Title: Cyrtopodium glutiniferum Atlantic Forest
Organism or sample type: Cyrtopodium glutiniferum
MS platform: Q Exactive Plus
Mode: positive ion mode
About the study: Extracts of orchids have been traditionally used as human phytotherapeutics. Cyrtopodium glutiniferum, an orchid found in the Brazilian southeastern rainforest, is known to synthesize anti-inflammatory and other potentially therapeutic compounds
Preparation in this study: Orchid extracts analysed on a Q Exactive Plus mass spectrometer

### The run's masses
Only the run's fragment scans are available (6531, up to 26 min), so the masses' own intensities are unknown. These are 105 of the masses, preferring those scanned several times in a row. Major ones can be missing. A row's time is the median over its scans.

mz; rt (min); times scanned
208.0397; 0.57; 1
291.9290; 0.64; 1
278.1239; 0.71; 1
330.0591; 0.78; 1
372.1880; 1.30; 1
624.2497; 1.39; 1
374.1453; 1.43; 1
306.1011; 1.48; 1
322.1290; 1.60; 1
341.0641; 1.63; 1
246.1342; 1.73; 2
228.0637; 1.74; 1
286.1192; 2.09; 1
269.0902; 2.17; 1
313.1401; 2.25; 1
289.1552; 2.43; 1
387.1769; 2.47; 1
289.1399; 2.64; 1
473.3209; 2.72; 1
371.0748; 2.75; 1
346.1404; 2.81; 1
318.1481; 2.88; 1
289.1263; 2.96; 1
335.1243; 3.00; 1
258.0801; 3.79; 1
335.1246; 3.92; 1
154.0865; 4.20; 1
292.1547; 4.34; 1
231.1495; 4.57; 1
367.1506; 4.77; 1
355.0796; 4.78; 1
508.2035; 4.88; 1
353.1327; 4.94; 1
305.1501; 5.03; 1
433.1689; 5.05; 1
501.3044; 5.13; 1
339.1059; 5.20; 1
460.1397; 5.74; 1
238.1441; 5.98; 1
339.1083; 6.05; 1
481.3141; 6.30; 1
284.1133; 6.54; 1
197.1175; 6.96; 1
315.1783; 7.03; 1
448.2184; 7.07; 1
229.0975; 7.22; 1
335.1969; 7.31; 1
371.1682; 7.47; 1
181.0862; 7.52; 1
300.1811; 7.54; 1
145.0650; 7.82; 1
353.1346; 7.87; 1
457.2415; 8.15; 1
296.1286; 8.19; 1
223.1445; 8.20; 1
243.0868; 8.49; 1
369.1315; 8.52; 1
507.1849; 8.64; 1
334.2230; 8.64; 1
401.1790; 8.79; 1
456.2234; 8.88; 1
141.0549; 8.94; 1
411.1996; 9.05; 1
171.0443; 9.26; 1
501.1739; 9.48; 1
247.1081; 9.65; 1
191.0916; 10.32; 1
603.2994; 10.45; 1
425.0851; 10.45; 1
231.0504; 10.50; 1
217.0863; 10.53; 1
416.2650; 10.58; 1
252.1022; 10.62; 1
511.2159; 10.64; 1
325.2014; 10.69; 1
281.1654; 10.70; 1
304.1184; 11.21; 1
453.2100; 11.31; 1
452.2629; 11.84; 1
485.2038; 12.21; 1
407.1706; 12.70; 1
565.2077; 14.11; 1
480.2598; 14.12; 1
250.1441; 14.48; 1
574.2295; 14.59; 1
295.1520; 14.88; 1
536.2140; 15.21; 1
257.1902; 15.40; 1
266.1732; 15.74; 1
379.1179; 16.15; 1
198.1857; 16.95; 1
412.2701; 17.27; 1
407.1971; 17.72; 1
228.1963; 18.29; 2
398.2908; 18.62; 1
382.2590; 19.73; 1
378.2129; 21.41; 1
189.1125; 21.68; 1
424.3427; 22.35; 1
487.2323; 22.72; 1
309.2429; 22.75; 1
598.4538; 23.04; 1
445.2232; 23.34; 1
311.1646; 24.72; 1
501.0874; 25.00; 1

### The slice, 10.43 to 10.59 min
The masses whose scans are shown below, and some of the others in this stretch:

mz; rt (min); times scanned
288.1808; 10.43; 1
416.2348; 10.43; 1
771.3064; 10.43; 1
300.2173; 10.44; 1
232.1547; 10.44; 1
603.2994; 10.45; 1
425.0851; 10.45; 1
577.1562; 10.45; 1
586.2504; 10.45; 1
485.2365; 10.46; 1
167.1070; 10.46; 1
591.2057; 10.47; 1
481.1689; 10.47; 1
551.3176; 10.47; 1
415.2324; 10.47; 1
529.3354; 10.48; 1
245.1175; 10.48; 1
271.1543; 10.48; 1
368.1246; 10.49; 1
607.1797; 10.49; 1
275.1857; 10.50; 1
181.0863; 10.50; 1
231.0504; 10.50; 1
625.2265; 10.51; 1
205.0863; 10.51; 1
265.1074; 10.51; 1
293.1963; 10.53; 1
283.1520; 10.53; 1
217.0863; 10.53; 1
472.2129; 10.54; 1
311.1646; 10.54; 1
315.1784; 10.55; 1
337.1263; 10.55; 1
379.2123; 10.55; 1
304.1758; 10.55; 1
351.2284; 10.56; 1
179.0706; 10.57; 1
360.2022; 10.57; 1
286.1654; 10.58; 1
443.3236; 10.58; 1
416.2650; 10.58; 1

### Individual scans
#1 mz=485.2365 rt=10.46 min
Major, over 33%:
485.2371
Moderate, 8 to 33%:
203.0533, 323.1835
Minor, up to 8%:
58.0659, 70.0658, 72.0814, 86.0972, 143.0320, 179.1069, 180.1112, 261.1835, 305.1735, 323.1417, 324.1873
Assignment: C22H38NaO10+; most likely C22H38O10 as [M+Na]+. No structure assigned.

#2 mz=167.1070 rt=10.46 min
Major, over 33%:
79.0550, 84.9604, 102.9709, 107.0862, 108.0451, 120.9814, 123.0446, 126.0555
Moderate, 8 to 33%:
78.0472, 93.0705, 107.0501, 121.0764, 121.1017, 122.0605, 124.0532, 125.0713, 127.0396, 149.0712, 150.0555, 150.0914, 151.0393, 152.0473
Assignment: C10H15O2+; most likely C10H14O2 as [M+H]+. No structure assigned.

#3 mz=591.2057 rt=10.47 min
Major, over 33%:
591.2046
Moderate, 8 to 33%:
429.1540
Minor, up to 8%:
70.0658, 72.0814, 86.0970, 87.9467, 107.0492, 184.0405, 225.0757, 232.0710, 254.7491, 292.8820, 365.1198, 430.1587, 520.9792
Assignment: Mass differences fit C6H10O5 to 429.1540. Small ions: 86.0970 C5H12N+, 72.0814 C4H10N+, 70.0658 C4H8N+. No formula scored well. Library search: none.

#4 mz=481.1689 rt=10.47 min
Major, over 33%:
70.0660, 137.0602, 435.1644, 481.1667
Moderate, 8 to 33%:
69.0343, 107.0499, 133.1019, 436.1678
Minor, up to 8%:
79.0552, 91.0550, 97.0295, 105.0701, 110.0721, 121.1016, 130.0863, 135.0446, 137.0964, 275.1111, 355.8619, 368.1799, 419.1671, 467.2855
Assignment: Mass differences fit CH2O2 to 435.1644. Small ions: 137.0964 C9H13O+, 133.1019 C10H13+, 121.1016 C9H13+, 110.0721 C5H8N3+, 107.0499 C7H7O+, 105.0701 C8H9+, 91.0550 C7H7+, 69.0343 C4H5O+. No formula scored well. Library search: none.

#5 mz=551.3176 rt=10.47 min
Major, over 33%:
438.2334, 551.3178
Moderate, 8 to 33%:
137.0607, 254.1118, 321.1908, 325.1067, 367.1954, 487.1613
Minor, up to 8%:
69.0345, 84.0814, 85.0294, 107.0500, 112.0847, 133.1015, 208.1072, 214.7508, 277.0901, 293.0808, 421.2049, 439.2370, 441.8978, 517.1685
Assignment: C24H44N6NaO7+; most likely C24H44N6O7 as [M+Na]+. No structure assigned. Another ion of the same compound would help confirm this. Confidence 0.92.
Peak formulas, by exact mass: 551.3178 C24H44N6NaO7+ (precursor) | 438.2334 C18H33N5NaO6+ | 367.1954 C12H27N6O7+ | 321.1908 C14H26N4NaO3+ | 277.0901 C7H13N6O6+ | 254.1118 C9H17N3NaO4+ | 208.1072 C8H15N3NaO2+ | 137.0607 C8H9O2+ | 133.1015 C10H13+ | 112.0847 C3H11N3Na+ | 107.0500 C7H7O+ | 85.0294 C4H5O2+ | 84.0814 C5H10N+ | 69.0345 C4H5O+

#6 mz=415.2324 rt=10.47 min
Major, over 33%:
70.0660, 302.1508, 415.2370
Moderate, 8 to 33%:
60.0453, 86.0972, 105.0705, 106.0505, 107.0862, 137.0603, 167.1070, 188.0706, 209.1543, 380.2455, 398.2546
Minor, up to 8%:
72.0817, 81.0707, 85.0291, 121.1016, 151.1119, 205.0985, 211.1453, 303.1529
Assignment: Small ions: 121.1016 C9H13+, 107.0862 C8H11+, 106.0505 C3H8NO3+, 105.0705 C8H9+, 86.0972 C5H12N+, 85.0291 C4H5O2+, 81.0707 C6H9+. No formula scored well. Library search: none.

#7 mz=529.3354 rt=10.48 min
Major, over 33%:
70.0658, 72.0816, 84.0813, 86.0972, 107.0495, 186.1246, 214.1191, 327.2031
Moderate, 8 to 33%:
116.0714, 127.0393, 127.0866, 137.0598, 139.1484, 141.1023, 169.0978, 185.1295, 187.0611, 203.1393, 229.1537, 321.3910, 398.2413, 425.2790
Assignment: Appears at about the same time as scan 5, and together they fit one molecule, C24H44N6O7, as [M+Na]+ there and [M+H]+ here. That would make the ion C24H45N6O7+.
Peak formulas, by exact mass: 398.2413 C18H32N5O5+ | 214.1191 C9H16N3O3+ | 203.1393 C9H19N2O3+ | 187.0611 C8H11O5+ | 186.1246 C8H16N3O2+ | 185.1295 C9H17N2O2+ | 169.0978 C8H13N2O2+ | 141.1023 C7H13N2O+ | 139.1484 C10H19+ | 137.0598 C8H9O2+ | 127.0866 C6H11N2O+ | 127.0393 C6H7O3+ | 116.0714 C5H10NO2+ | 107.0495 C7H7O+ | 86.0972 C5H12N+ | 84.0813 C5H10N+ | 72.0816 C4H10N+ | 70.0658 C4H8N+

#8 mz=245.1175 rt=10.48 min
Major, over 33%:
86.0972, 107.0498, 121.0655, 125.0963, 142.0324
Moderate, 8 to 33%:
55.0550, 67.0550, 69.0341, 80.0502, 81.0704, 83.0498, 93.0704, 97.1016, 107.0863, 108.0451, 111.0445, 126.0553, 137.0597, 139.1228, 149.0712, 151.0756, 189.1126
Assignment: Small ions: 125.0963 C8H13O+, 121.0655 C8H9O+, 111.0445 C6H7O2+, 108.0451 C6H6NO+, 107.0863 C8H11+, 107.0498 C7H7O+, 97.1016 C7H13+, 93.0704 C7H9+, 86.0972 C5H12N+, 83.0498 C5H7O+, 81.0704 C6H9+, 80.0502 C5H6N+, 69.0341 C4H5O+, 67.0550 C5H7+. No formula scored well. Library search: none.

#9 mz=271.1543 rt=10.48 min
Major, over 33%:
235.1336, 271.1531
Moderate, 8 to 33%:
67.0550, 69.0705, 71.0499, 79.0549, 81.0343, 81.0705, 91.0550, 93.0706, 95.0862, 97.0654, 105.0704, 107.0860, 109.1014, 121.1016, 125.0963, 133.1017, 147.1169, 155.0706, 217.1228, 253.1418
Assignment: Mass differences fit 2 H2O to 235.1336, 3 H2O to 217.1228, C6H10O4 to 125.0963, C6H10O5 to 109.1014. Small ions: 155.0706 C8H11O3+, 133.1017 C10H13+, 125.0963 C8H13O+, 121.1016 C9H13+, 109.1014 C8H13+, 107.0860 C8H11+, 105.0704 C8H9+, 97.0654 C6H9O+, 95.0862 C7H11+, 93.0706 C7H9+, 91.0550 C7H7+, 81.0705 C6H9+, 81.0343 C5H5O+, 79.0549 C6H7+, 71.0499 C4H7O+, 69.0705 C5H9+, 67.0550 C5H7+. No formula scored well. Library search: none.

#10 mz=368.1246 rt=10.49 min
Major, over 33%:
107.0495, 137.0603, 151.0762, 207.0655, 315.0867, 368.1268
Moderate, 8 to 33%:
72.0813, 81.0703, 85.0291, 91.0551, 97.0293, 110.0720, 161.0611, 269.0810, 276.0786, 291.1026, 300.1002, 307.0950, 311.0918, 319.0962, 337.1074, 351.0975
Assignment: C19H18N3O5+; most likely C19H17N3O5 as [M+H]+. No structure assigned. Confidence 0.84.
Peak formulas, by exact mass: 368.1268 C19H18N3O5+ (precursor) | 337.1074 C18H15N3O4+• | 319.0962 C18H13N3O3+• | 315.0867 C15H13N3O5+• | 311.0918 C16H13N3O4+• | 300.1002 C15H14N3O4+ (C4H4O lost) | 276.0786 C16H10N3O2+ (C3H8O3 lost) | 269.0810 C14H11N3O3+• | 207.0655 C11H11O4+ | 161.0611 C10H9O2+ | 151.0762 C9H11O2+ | 137.0603 C8H9O2+ | 110.0720 C5H8N3+ | 107.0495 C7H7O+ | 97.0293 C5H5O2+ | 91.0551 C7H7+ | 85.0291 C4H5O2+ | 81.0703 C6H9+ | 72.0813 C4H10N+

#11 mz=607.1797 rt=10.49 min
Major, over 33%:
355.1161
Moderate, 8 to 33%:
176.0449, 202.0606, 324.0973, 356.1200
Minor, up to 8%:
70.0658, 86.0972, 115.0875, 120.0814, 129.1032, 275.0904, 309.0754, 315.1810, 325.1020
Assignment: C27H36KO13+; most likely C27H36O13 as [M+K]+. No structure assigned. Another ion of the same compound would help confirm this. Confidence 0.92.
Peak formulas, by exact mass: 355.1161 C15H24KO7+ | 315.1810 C16H27O6+ | 309.0754 C13H18KO6+ | 275.0904 C10H20KO6+

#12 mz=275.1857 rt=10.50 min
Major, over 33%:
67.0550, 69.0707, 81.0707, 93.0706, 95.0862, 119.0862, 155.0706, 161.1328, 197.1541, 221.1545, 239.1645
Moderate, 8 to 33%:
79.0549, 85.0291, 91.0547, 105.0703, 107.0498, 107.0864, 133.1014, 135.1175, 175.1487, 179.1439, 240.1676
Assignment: C14H27O5+; most likely C14H26O5 as [M+H]+. No structure assigned. Confidence 0.96.
Peak formulas, by exact mass: 239.1645 C14H23O3+ (2 H2O lost) | 221.1545 C14H21O2+ (3 H2O lost) | 197.1541 C12H21O2+ (C2H6O3 lost) | 179.1439 C12H19O+ | 175.1487 C13H19+ | 161.1328 C12H17+ | 135.1175 C10H15+ | 133.1014 C10H13+ | 119.0862 C9H11+ | 107.0864 C8H11+ | 107.0498 C7H7O+ | 105.0703 C8H9+ | 95.0862 C7H11+ | 93.0706 C7H9+ | 91.0547 C7H7+ | 85.0291 C4H5O2+ | 81.0707 C6H9+ | 79.0549 C6H7+ | 69.0707 C5H9+ | 67.0550 C5H7+

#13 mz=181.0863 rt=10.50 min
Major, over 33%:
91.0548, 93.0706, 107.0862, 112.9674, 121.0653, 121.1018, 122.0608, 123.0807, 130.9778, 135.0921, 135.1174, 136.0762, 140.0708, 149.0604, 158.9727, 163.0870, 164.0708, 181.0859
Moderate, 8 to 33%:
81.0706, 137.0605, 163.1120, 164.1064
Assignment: Composition C10H13O3+; not identified further.

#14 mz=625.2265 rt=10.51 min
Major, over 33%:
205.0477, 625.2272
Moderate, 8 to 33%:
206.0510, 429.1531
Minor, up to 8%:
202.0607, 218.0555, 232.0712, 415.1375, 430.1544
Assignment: Ion formula probably C31H38NaO12+. Confidence 0.67.
Peak formulas, by exact mass: 625.2272 C31H38NaO12+ (precursor) | 429.1531 C21H26NaO8+ | 415.1375 C20H24NaO8+ | 205.0477 C9H10NaO4+

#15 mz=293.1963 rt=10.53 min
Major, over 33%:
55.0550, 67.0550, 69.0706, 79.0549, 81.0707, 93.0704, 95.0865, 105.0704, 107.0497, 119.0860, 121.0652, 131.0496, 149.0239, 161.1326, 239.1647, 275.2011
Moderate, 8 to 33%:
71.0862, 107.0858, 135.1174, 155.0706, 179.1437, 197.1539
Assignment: C14H29O6+; most likely C14H28O6 as [M+H]+. No structure assigned. Confidence 0.87.
Peak formulas, by exact mass: 239.1647 C14H23O3+ (3 H2O lost) | 197.1539 C12H21O2+ | 179.1437 C12H19O+ | 161.1326 C12H17+ | 155.0706 C8H11O3+ | 135.1174 C10H15+ | 131.0496 C9H7O+ | 121.0652 C8H9O+ | 119.0860 C9H11+ | 107.0858 C8H11+ | 107.0497 C7H7O+ | 105.0704 C8H9+ | 95.0865 C7H11+ | 93.0704 C7H9+ | 81.0707 C6H9+ | 79.0549 C6H7+ | 71.0862 C5H11+ | 69.0706 C5H9+ | 67.0550 C5H7+ | 55.0550 C4H7+

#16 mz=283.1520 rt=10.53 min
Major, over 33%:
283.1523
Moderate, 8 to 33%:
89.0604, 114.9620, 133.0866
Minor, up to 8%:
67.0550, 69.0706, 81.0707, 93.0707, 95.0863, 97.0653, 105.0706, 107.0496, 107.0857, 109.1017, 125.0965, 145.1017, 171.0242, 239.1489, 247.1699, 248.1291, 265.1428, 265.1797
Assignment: Ion formula probably C13H24NaO5+. Confidence 0.82.
Peak formulas, by exact mass: 283.1523 C13H24NaO5+ (precursor) | 265.1428 C13H22NaO4+ (H2O lost) | 145.1017 C11H13+ | 133.0866 C6H13O3+ | 125.0965 C8H13O+ | 109.1017 C8H13+ | 107.0857 C8H11+ | 107.0496 C7H7O+ | 105.0706 C8H9+ | 97.0653 C6H9O+ | 95.0863 C7H11+ | 93.0707 C7H9+ | 89.0604 C4H9O2+ | 81.0707 C6H9+ | 69.0706 C5H9+ | 67.0550 C5H7+

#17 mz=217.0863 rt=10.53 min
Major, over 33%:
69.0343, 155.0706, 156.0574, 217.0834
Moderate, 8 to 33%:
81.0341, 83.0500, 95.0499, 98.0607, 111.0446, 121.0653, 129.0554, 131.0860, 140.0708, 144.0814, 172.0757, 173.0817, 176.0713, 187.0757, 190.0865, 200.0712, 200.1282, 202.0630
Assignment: Mass differences fit CH2O to 187.0757, C3H2O3 to 131.0860. Small ions: 144.0814 C10H10N+, 131.0860 C10H11+, 129.0554 C6H9O3+, 121.0653 C8H9O+, 111.0446 C6H7O2+, 98.0607 C5H8NO+, 95.0499 C6H7O+, 83.0500 C5H7O+, 81.0341 C5H5O+. No formula scored well. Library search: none.

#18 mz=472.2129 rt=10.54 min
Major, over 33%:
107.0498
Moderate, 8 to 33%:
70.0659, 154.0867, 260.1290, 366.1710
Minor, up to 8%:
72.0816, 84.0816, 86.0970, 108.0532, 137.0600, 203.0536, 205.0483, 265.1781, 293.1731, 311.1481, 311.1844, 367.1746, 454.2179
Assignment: Small ions: 154.0867 C8H12NO2+, 107.0498 C7H7O+, 84.0816 C5H10N+, 70.0659 C4H8N+. No formula scored well. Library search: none.

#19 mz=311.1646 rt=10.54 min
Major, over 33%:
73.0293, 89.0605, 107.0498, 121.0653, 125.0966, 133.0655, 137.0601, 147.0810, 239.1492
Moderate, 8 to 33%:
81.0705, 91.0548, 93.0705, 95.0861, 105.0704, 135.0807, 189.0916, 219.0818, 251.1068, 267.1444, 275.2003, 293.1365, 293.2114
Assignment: Composition C20H23O3+; not identified further. Confidence 1.00.
Peak formulas, by exact mass: 189.0916 C12H13O2+ | 147.0810 C10H11O+ | 137.0601 C8H9O2+ | 135.0807 C9H11O+ | 133.0655 C9H9O+ | 125.0966 C8H13O+ | 121.0653 C8H9O+ | 107.0498 C7H7O+ | 105.0704 C8H9+ | 95.0861 C7H11+ | 93.0705 C7H9+ | 91.0548 C7H7+ | 81.0705 C6H9+ | 73.0293 C3H5O2+

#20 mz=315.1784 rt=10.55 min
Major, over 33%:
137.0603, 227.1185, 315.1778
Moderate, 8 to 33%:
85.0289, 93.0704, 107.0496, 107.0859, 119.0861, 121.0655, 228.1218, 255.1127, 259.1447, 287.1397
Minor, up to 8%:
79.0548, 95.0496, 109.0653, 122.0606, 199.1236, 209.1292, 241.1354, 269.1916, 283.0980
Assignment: Appears at about the same time as scan 15, and the two masses fit one molecule, C14H28O6, as [M+H]+ there and [M+Na]+ here. So this ion is probably C14H28NaO6+.
Peak formulas, by exact mass: 315.1778 C14H28NaO6+ (precursor) | 137.0603 C8H9O2+ | 121.0655 C8H9O+ | 119.0861 C9H11+ | 109.0653 C7H9O+ | 107.0859 C8H11+ | 107.0496 C7H7O+ | 95.0496 C6H7O+ | 93.0704 C7H9+ | 85.0289 C4H5O2+ | 79.0548 C6H7+

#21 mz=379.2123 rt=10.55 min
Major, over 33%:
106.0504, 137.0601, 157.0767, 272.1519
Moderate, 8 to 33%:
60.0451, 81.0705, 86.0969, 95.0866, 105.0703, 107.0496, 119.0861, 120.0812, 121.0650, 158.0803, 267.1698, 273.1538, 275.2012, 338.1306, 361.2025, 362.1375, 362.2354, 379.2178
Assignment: Small ions: 157.0767 C10H9N2+, 121.0650 C8H9O+, 120.0812 C8H10N+, 119.0861 C9H11+, 107.0496 C7H7O+, 106.0504 C3H8NO3+, 105.0703 C8H9+, 86.0969 C5H12N+, 81.0705 C6H9+, 60.0451 C2H6NO+. No formula scored well. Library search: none.

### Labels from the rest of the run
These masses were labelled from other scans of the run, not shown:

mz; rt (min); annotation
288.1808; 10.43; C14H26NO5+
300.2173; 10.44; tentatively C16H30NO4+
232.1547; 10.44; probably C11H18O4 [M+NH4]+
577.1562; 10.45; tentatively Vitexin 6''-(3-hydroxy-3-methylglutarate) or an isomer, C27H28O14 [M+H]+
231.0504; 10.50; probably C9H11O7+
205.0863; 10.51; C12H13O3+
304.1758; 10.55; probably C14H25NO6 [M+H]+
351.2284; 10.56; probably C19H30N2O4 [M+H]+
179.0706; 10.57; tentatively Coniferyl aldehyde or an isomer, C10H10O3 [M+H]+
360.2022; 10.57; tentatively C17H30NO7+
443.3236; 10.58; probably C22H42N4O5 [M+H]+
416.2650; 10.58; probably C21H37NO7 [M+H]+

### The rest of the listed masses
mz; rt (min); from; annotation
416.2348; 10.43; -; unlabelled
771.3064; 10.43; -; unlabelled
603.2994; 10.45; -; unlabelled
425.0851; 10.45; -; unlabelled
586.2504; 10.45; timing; probably [M+NH4]+ of the molecule that gives 607.1797 (C27H36O13)
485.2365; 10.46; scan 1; probably C22H38O10 [M+Na]+
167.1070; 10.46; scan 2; probably C10H14O2 [M+H]+
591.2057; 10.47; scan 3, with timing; probably [M+Na]+ of the molecule that gives 607.1797 (C27H36O13)
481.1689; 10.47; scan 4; unlabelled
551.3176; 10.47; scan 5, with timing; probably [M+Na]+ of the molecule that gives 529.3354 (C24H44N6O7)
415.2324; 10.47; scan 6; unlabelled
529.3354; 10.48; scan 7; probably C24H44N6O7 [M+H]+
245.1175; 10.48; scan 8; unlabelled
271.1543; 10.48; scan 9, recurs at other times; unlabelled (perhaps background, or a peak's tail)
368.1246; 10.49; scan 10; probably C19H17N3O5 [M+H]+
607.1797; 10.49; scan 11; probably C27H36O13 [M+K]+
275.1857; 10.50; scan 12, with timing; probably [M+H-H2O]+ of the molecule that gives 293.1963 (C14H28O6)
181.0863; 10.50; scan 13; probably C10H13O3+
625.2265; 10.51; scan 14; tentatively C31H38NaO12+
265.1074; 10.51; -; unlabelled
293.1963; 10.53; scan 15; probably C14H28O6 [M+H]+
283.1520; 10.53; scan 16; tentatively C13H24NaO5+
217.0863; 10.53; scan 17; unlabelled
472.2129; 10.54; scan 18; unlabelled
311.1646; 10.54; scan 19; C20H23O3+
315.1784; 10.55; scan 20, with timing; probably [M+Na]+ of the molecule that gives 293.1963 (C14H28O6)
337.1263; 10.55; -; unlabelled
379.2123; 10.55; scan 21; unlabelled
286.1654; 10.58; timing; probably [M+H-H2O]+ of the molecule that gives 304.1758 (C14H25NO6)

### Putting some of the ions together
- At 10.48 min, 2 masses probably come from one molecule, C24H44N6O7: 529.3354 [M+H]+ and 551.3176 [M+Na]+.
- At 10.49 min, 3 masses probably come from one molecule, C27H36O13: 607.1797 [M+K]+, 591.2057 [M+Na]+ and 586.2504 [M+NH4]+.
- At 10.53 min, 3 masses probably come from one molecule, C14H28O6: 293.1963 [M+H]+, 315.1784 [M+Na]+ and 275.1857 [M+H-H2O]+.
- At 10.55 min, 2 masses probably come from one molecule, C14H25NO6: 304.1758 [M+H]+ and 286.1654 [M+H-H2O]+.